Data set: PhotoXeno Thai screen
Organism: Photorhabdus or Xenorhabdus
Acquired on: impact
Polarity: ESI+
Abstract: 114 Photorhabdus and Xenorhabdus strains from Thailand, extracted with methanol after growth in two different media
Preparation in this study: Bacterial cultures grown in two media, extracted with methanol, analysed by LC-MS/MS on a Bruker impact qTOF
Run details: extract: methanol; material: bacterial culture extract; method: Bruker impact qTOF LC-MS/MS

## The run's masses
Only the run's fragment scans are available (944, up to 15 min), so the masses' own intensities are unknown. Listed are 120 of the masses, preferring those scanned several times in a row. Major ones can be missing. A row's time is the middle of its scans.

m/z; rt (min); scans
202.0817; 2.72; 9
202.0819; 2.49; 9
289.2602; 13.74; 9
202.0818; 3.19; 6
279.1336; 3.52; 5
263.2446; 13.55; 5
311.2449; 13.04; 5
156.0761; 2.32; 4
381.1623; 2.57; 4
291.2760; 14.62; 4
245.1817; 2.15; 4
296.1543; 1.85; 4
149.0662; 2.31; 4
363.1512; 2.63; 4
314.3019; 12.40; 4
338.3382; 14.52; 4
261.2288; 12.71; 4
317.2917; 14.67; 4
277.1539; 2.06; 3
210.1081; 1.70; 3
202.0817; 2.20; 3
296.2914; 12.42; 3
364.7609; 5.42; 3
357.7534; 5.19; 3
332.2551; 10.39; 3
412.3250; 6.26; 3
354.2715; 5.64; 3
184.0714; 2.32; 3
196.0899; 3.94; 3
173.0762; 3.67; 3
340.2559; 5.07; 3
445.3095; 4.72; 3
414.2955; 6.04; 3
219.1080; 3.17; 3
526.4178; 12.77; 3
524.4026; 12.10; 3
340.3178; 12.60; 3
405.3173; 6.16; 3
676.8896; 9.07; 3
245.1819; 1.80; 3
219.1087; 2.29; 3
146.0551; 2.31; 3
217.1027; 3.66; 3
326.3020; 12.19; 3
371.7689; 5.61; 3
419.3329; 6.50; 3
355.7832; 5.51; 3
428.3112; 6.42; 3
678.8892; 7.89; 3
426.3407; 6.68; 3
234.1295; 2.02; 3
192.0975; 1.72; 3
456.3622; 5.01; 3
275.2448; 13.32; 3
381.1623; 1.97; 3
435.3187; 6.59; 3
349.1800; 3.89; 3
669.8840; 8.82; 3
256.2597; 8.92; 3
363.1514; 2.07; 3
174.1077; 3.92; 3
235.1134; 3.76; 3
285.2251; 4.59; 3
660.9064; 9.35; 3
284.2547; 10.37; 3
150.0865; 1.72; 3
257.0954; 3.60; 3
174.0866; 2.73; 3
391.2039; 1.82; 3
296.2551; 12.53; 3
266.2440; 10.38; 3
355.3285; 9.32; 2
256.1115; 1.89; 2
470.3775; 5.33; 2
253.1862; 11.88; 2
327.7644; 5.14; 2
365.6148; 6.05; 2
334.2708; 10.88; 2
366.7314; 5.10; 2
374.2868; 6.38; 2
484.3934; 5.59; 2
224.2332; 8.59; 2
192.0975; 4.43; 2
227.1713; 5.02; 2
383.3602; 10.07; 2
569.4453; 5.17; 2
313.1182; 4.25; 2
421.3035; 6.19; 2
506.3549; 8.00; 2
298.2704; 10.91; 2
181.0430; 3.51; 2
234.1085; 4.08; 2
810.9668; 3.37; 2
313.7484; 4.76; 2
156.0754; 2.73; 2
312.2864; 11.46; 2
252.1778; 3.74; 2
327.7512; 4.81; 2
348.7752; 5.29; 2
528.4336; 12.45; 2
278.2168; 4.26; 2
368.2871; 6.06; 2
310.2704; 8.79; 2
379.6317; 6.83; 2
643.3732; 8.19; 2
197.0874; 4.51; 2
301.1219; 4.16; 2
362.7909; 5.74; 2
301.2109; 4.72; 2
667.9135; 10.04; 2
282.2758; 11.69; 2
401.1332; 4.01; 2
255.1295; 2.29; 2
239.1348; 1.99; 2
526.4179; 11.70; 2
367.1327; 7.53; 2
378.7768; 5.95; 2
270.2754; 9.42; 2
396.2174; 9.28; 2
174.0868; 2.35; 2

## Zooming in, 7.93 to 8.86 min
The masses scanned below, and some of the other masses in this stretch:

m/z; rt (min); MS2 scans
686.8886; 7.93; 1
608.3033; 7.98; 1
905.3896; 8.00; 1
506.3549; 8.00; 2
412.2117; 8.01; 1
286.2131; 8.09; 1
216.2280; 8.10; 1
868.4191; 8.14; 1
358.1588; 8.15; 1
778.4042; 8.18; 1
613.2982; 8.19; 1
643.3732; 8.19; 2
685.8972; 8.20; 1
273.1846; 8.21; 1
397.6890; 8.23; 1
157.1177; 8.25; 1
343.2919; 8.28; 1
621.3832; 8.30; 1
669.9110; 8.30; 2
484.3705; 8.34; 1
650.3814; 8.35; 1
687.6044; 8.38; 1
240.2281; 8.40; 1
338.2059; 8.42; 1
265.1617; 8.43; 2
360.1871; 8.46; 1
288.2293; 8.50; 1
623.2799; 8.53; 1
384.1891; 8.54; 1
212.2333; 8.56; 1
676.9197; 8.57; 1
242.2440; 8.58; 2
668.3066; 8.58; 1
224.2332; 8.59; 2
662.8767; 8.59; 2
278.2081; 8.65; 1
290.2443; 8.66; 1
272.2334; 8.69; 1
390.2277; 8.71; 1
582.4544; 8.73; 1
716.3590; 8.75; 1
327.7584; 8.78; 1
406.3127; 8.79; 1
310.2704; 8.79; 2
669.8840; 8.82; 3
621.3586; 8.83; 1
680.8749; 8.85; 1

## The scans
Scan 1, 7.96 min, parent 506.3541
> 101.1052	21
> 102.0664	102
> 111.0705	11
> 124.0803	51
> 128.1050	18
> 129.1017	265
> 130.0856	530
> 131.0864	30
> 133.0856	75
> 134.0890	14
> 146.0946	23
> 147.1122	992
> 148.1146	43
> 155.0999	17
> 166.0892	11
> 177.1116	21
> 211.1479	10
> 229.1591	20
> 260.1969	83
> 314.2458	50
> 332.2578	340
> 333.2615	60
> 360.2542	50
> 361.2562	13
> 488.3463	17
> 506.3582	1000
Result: Ion C28H48N3O5+, likely [M+H]+ of C28H47N3O5; structure open. Estimated probability 0.80.
Peak assignments:
- m/z 506.3582 C28H48N3O5+ precursor
- m/z 332.2578 C21H34NO2+ (C7H14N2O3 lost)
- m/z 314.2458 C21H32NO+ (C7H16N2O4 lost)
- m/z 147.1122 C6H15N2O2+
- m/z 130.0856 C6H12NO2+
- m/z 129.1017 C6H13N2O+
- m/z 102.0664 C3H8N3O+

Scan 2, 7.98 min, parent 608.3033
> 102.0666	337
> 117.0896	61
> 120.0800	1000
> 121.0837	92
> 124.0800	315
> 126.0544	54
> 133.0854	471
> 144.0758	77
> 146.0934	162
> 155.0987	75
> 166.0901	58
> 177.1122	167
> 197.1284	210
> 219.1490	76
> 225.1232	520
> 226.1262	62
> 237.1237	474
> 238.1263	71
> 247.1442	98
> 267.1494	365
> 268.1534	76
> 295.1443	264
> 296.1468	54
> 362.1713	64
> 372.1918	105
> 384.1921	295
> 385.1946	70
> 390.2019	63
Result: Tentative composition C32H42N5O7+. Estimated probability 0.54.
Possible structures for C32H41N5O7 [M+H]+ (probability):
- CCC(C)C(NC(=O)C1CCC(=O)N1)C(=O)NC(Cc1ccccc1)C(=O)NC(Cc1ccccc1)C(=O)NC(C)C(=O)O (in silico) (0.08)
- CC(C)CC1NC(=O)C(CC(=O)O)NC(=O)C(Cc2ccccc2)NC(=O)C(Cc2ccccc2)NC(=O)C(C)(C)NC1=O (0.03)
- something else (0.89)
Peak assignments:
- m/z 267.1494 C17H19N2O+
- m/z 225.1232 C11H17N2O3+
- m/z 219.1490 C13H19N2O+
- m/z 197.1284 C10H17N2O2+
- m/z 144.0758 C5H10N3O2+
- m/z 126.0544 C6H8NO2+
- m/z 120.0800 C8H10N+
- m/z 117.0896 C6H13O2+
- m/z 102.0666 C3H8N3O+

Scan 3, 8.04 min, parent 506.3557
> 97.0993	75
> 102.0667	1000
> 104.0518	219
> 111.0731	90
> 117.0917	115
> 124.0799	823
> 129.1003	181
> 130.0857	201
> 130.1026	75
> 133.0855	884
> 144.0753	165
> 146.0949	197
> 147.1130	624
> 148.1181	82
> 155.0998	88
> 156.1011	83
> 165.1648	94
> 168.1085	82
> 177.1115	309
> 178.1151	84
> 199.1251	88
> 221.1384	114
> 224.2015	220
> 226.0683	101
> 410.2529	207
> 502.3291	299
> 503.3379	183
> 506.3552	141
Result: Ion C28H48N3O5+, likely [M+H]+ of C28H47N3O5; structure open. This scan alone may not settle the call. Estimated probability 0.74.
Peak assignments:
- m/z 506.3552 C28H48N3O5+ precursor
- m/z 226.0683 C10H12NO5+
- m/z 224.2015 C14H26NO+
- m/z 156.1011 C8H14NO2+
- m/z 147.1130 C6H15N2O2+
- m/z 146.0949 C10H12N+
- m/z 144.0753 C5H10N3O2+
- m/z 130.0857 C6H12NO2+
- m/z 129.1003 C6H13N2O+
- m/z 117.0917 C6H13O2+
- m/z 102.0667 C3H8N3O+
- m/z 97.0993 C7H13+

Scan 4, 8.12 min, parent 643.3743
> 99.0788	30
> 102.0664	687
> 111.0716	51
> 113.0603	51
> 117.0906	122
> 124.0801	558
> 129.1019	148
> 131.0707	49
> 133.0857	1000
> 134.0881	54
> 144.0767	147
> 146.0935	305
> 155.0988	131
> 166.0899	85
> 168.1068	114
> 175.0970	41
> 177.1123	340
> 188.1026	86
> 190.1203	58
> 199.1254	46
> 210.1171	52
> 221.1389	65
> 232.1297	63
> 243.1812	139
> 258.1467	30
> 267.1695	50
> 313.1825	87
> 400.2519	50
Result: Ion C33H51N6O7+, likely [M+H]+ of C33H50N6O7; structure open. This scan alone may not settle the call. Estimated probability 0.81.
Peak assignments:
- m/z 400.2519 C18H34N5O5+
- m/z 267.1695 C14H23N2O3+
- m/z 243.1812 C11H23N4O2+
- m/z 210.1171 C5H16N5O4+
- m/z 188.1026 C7H14N3O3+
- m/z 144.0767 C5H10N3O2+
- m/z 131.0707 C6H11O3+
- m/z 129.1019 C6H13N2O+
- m/z 117.0906 C6H13O2+
- m/z 113.0603 C6H9O2+
- m/z 102.0664 C3H8N3O+

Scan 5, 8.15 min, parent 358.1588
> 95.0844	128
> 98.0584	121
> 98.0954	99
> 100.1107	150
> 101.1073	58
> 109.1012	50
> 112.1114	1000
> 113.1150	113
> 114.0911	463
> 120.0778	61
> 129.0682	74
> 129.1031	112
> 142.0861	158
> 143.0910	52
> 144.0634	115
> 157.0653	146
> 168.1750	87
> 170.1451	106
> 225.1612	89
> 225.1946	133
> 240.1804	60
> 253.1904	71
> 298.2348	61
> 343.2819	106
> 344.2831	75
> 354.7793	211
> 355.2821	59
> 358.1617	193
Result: Low-mass fragments fit 168.1750 C11H22N+, 129.1031 C6H13N2O+, 112.1114 C7H14N+, 109.1012 C8H13+, 101.1073 C5H13N2+, 100.1107 C6H14N+, 98.0954 C6H12N+. No confident formula. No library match.

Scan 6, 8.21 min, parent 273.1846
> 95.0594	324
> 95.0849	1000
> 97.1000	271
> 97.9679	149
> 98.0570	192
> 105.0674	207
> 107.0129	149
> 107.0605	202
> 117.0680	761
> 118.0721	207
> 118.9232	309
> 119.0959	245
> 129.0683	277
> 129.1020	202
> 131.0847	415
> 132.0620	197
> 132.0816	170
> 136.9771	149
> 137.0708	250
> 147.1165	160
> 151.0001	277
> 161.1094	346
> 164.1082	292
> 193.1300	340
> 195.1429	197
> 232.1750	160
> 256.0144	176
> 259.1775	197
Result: Low-mass fragments fit 97.1000 C7H13+. No confident formula. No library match.

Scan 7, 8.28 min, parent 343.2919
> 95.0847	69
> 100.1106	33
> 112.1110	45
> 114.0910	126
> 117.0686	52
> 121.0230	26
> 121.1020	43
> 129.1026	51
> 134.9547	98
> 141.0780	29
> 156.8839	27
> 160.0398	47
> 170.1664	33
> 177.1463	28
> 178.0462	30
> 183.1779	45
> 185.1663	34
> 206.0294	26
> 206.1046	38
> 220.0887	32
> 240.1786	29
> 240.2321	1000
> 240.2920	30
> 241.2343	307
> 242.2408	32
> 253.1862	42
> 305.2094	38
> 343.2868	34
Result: Tentative composition C19H39N2O3+. Estimated probability 0.85. Likely class: Carboxylic acids and derivatives.
Peak assignments:
- m/z 240.2321 C15H30NO+ (C4H9NO2 lost)
- m/z 129.1026 C6H13N2O+
- m/z 121.1020 C9H13+
- m/z 117.0686 C9H9+
- m/z 114.0910 C6H12NO+
- m/z 112.1110 C7H14N+
- m/z 95.0847 C7H11+

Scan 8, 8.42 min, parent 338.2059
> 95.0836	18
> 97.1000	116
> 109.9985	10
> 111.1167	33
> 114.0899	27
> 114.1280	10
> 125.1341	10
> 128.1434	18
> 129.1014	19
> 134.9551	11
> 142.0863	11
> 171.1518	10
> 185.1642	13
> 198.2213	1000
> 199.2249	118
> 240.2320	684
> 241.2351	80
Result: Losses from the precursor: H3PO4 to 240.2320. Low-mass fragments fit 97.1000 C7H13+. No confident formula. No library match.

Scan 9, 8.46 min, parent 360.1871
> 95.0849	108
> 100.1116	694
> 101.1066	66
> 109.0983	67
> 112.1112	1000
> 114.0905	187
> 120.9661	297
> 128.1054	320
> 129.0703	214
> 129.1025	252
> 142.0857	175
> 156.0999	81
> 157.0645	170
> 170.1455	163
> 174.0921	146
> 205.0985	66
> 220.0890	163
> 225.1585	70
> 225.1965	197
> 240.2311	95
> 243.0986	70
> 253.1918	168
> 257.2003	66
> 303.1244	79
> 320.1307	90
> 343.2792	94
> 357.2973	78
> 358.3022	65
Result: Low-mass fragments fit 112.1112 C7H14N+, 101.1066 C5H13N2+, 100.1116 C6H14N+. No confident formula. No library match.

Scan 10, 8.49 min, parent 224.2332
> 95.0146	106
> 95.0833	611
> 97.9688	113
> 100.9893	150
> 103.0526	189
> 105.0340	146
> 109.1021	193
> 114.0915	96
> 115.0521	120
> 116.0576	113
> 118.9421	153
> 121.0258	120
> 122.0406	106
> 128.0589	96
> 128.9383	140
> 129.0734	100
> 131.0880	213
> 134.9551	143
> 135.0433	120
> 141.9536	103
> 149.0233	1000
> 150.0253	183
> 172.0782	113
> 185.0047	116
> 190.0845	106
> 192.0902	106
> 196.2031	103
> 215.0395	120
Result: Losses from the precursor: C2H4 to 196.2031. No confident formula. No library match.

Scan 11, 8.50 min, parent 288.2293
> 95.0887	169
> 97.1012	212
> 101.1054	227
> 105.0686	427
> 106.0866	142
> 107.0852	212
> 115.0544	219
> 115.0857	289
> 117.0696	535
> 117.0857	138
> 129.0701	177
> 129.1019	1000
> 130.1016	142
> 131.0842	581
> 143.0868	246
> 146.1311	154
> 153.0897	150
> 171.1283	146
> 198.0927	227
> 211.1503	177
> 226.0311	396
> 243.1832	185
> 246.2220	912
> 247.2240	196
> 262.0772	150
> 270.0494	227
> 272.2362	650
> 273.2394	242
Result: Low-mass fragments fit 115.0857 C5H11N2O+, 106.0866 C4H12NO2+, 101.1054 C5H13N2+, 97.1012 C7H13+. No confident formula. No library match.

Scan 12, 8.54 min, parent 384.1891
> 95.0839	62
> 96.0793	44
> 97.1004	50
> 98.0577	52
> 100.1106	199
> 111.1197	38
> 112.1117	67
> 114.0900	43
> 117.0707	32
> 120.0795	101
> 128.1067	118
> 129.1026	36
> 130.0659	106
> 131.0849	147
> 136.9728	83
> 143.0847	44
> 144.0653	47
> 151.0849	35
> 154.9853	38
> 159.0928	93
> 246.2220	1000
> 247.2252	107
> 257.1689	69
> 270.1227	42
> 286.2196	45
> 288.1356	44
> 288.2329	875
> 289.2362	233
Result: Low-mass fragments fit 112.1117 C7H14N+, 100.1106 C6H14N+, 97.1004 C7H13+. No confident formula. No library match.

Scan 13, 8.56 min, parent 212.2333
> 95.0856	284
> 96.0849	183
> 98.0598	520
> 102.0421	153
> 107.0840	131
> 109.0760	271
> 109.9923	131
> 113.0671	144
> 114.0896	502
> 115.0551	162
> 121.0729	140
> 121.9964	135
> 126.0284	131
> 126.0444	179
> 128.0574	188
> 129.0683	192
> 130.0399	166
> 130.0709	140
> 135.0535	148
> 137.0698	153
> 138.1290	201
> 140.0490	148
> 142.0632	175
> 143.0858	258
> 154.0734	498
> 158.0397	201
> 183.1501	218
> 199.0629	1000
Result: No confident formula. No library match.

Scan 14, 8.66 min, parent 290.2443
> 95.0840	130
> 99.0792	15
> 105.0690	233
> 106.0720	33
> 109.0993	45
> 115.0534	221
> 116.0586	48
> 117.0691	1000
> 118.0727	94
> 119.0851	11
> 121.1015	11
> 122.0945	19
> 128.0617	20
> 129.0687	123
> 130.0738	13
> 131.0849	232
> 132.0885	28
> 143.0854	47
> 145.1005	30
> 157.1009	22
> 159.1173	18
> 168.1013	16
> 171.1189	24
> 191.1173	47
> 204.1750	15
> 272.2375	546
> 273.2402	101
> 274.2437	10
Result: Ion C19H32NO+, likely [M+H]+ of C19H31NO; structure open. Estimated probability 0.85.
Peak assignments:
- m/z 272.2375 C19H30N+ (H2O lost)
- m/z 143.0854 C11H11+
- m/z 131.0849 C10H11+ (C9H21NO lost)
- m/z 129.0687 C10H9+
- m/z 117.0691 C9H9+ (C10H23NO lost)
- m/z 115.0534 C9H7+
- m/z 109.0993 C8H13+ (C11H19NO lost)
- m/z 105.0690 C8H9+ (C11H23NO lost)
- m/z 95.0840 C7H11+ (C12H21NO lost)

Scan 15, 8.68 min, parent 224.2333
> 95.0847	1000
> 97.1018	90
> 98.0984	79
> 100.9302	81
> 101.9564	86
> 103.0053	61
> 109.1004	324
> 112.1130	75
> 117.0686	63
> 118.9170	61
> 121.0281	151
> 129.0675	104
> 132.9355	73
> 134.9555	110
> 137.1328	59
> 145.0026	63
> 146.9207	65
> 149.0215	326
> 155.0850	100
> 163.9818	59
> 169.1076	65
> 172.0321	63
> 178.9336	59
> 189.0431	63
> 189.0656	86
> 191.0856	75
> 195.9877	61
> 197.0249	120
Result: No confident formula. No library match.

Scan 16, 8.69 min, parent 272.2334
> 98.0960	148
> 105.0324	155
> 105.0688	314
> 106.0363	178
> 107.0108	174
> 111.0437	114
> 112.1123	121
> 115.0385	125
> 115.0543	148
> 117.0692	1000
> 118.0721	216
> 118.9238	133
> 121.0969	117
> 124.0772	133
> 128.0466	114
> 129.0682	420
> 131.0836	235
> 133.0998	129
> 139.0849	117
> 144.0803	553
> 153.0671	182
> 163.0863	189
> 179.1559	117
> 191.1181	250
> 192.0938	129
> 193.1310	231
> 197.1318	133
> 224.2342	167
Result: Appears at about the same time as scan 14, and together they fit one molecule, C19H31NO, as [M+H]+ there and [M+H-H2O]+ here. So this ion is probably C19H30N+.

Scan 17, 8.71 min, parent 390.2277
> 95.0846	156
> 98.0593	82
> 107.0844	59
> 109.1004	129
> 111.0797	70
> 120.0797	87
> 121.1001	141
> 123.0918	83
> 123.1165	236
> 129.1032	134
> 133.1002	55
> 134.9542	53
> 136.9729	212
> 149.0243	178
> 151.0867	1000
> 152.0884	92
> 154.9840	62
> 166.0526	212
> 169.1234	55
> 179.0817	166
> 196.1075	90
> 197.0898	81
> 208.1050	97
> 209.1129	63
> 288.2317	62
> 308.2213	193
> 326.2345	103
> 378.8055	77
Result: Low-mass fragments fit 129.1032 C6H13N2O+, 123.0918 C7H11N2+. No confident formula. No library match.

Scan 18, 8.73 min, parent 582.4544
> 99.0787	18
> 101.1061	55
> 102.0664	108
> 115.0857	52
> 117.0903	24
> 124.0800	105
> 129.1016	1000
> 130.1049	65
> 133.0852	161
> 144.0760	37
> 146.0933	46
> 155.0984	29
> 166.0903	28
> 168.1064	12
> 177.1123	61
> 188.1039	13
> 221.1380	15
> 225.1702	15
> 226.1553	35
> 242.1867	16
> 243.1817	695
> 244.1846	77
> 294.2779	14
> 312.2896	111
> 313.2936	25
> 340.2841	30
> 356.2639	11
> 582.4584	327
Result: The ion is C31H60N5O5+. Estimated probability 0.96.
Peak assignments:
- m/z 582.4584 C31H60N5O5+ precursor
- m/z 312.2896 C19H38NO2+
- m/z 129.1016 C6H13N2O+
- m/z 115.0857 C5H11N2O+
- m/z 102.0664 C3H8N3O+
- m/z 101.1061 C5H13N2+

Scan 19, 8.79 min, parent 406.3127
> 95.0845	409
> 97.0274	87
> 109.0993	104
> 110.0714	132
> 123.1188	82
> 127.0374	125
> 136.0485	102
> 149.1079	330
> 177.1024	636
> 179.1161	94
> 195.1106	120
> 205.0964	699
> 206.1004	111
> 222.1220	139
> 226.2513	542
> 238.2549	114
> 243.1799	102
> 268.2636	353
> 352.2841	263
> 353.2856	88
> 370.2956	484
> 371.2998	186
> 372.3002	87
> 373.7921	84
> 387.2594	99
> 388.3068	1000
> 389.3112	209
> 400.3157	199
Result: Losses from the precursor: 3 H2O to 352.2841, C6H12O6 to 226.2513. No confident formula. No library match.

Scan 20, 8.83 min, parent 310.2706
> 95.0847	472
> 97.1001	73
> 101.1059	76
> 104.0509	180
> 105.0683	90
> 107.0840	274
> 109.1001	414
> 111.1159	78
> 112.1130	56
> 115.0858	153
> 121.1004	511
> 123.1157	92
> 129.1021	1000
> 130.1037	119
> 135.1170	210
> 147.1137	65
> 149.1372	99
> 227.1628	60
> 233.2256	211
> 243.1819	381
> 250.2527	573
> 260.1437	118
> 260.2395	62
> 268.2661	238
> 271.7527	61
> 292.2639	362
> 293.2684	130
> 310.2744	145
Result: Tentative composition C19H36NO2+. Estimated probability 0.81.
Peak assignments:
- m/z 310.2744 C19H36NO2+ precursor
- m/z 292.2639 C19H34NO+ (H2O lost)
- m/z 250.2527 C17H32N+ (C2H4O2 lost)
- m/z 233.2256 C17H29+ (C2H7NO2 lost)
- m/z 135.1170 C10H15+ (C9H21NO2 lost)
- m/z 123.1157 C9H15+ (C10H21NO2 lost)
- m/z 121.1004 C9H13+ (C10H23NO2 lost)
- m/z 112.1130 C7H14N+ (C12H22O2 lost)
- m/z 111.1159 C8H15+ (C11H21NO2 lost)
- m/z 109.1001 C8H13+
- m/z 107.0840 C8H11+
- m/z 105.0683 C8H9+
- m/z 97.1001 C7H13+
- m/z 95.0847 C7H11+

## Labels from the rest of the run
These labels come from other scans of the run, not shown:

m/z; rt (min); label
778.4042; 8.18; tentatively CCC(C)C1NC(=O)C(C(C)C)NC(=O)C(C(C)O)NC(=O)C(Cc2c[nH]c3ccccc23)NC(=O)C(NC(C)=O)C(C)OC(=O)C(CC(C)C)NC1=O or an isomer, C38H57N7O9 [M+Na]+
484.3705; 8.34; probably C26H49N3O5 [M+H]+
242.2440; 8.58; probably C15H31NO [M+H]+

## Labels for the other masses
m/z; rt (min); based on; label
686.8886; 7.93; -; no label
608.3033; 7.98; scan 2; tentatively C32H42N5O7+
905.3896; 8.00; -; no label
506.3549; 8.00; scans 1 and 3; probably C28H47N3O5 [M+H]+
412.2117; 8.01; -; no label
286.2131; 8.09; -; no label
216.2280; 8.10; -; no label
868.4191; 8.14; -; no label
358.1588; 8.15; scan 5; no label
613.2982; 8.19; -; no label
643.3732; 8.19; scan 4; probably C33H50N6O7 [M+H]+
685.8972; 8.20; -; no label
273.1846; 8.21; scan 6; no label
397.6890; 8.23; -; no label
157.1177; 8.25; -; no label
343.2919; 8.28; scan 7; tentatively C19H39N2O3+
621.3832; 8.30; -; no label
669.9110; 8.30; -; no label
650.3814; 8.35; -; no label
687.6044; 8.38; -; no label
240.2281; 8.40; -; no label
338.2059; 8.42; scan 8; no label
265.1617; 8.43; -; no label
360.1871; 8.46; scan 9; no label
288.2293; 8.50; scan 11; no label
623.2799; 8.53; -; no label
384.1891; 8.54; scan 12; no label
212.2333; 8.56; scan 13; no label
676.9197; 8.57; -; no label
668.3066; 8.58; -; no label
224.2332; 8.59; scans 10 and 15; no label
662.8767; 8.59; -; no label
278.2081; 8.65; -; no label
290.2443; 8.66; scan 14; probably C19H31NO [M+H]+
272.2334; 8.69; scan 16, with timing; probably [M+H-H2O]+ of the molecule that gives 290.2443 (C19H31NO)
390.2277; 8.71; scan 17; no label
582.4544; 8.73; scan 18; C31H60N5O5+
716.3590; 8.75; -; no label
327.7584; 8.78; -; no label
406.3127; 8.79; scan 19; no label
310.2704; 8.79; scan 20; tentatively C19H36NO2+
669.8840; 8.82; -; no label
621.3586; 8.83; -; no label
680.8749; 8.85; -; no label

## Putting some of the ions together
- At 8.66 min, 2 masses probably come from one molecule, C19H31NO: 290.2443 [M+H]+ and 272.2334 [M+H-H2O]+.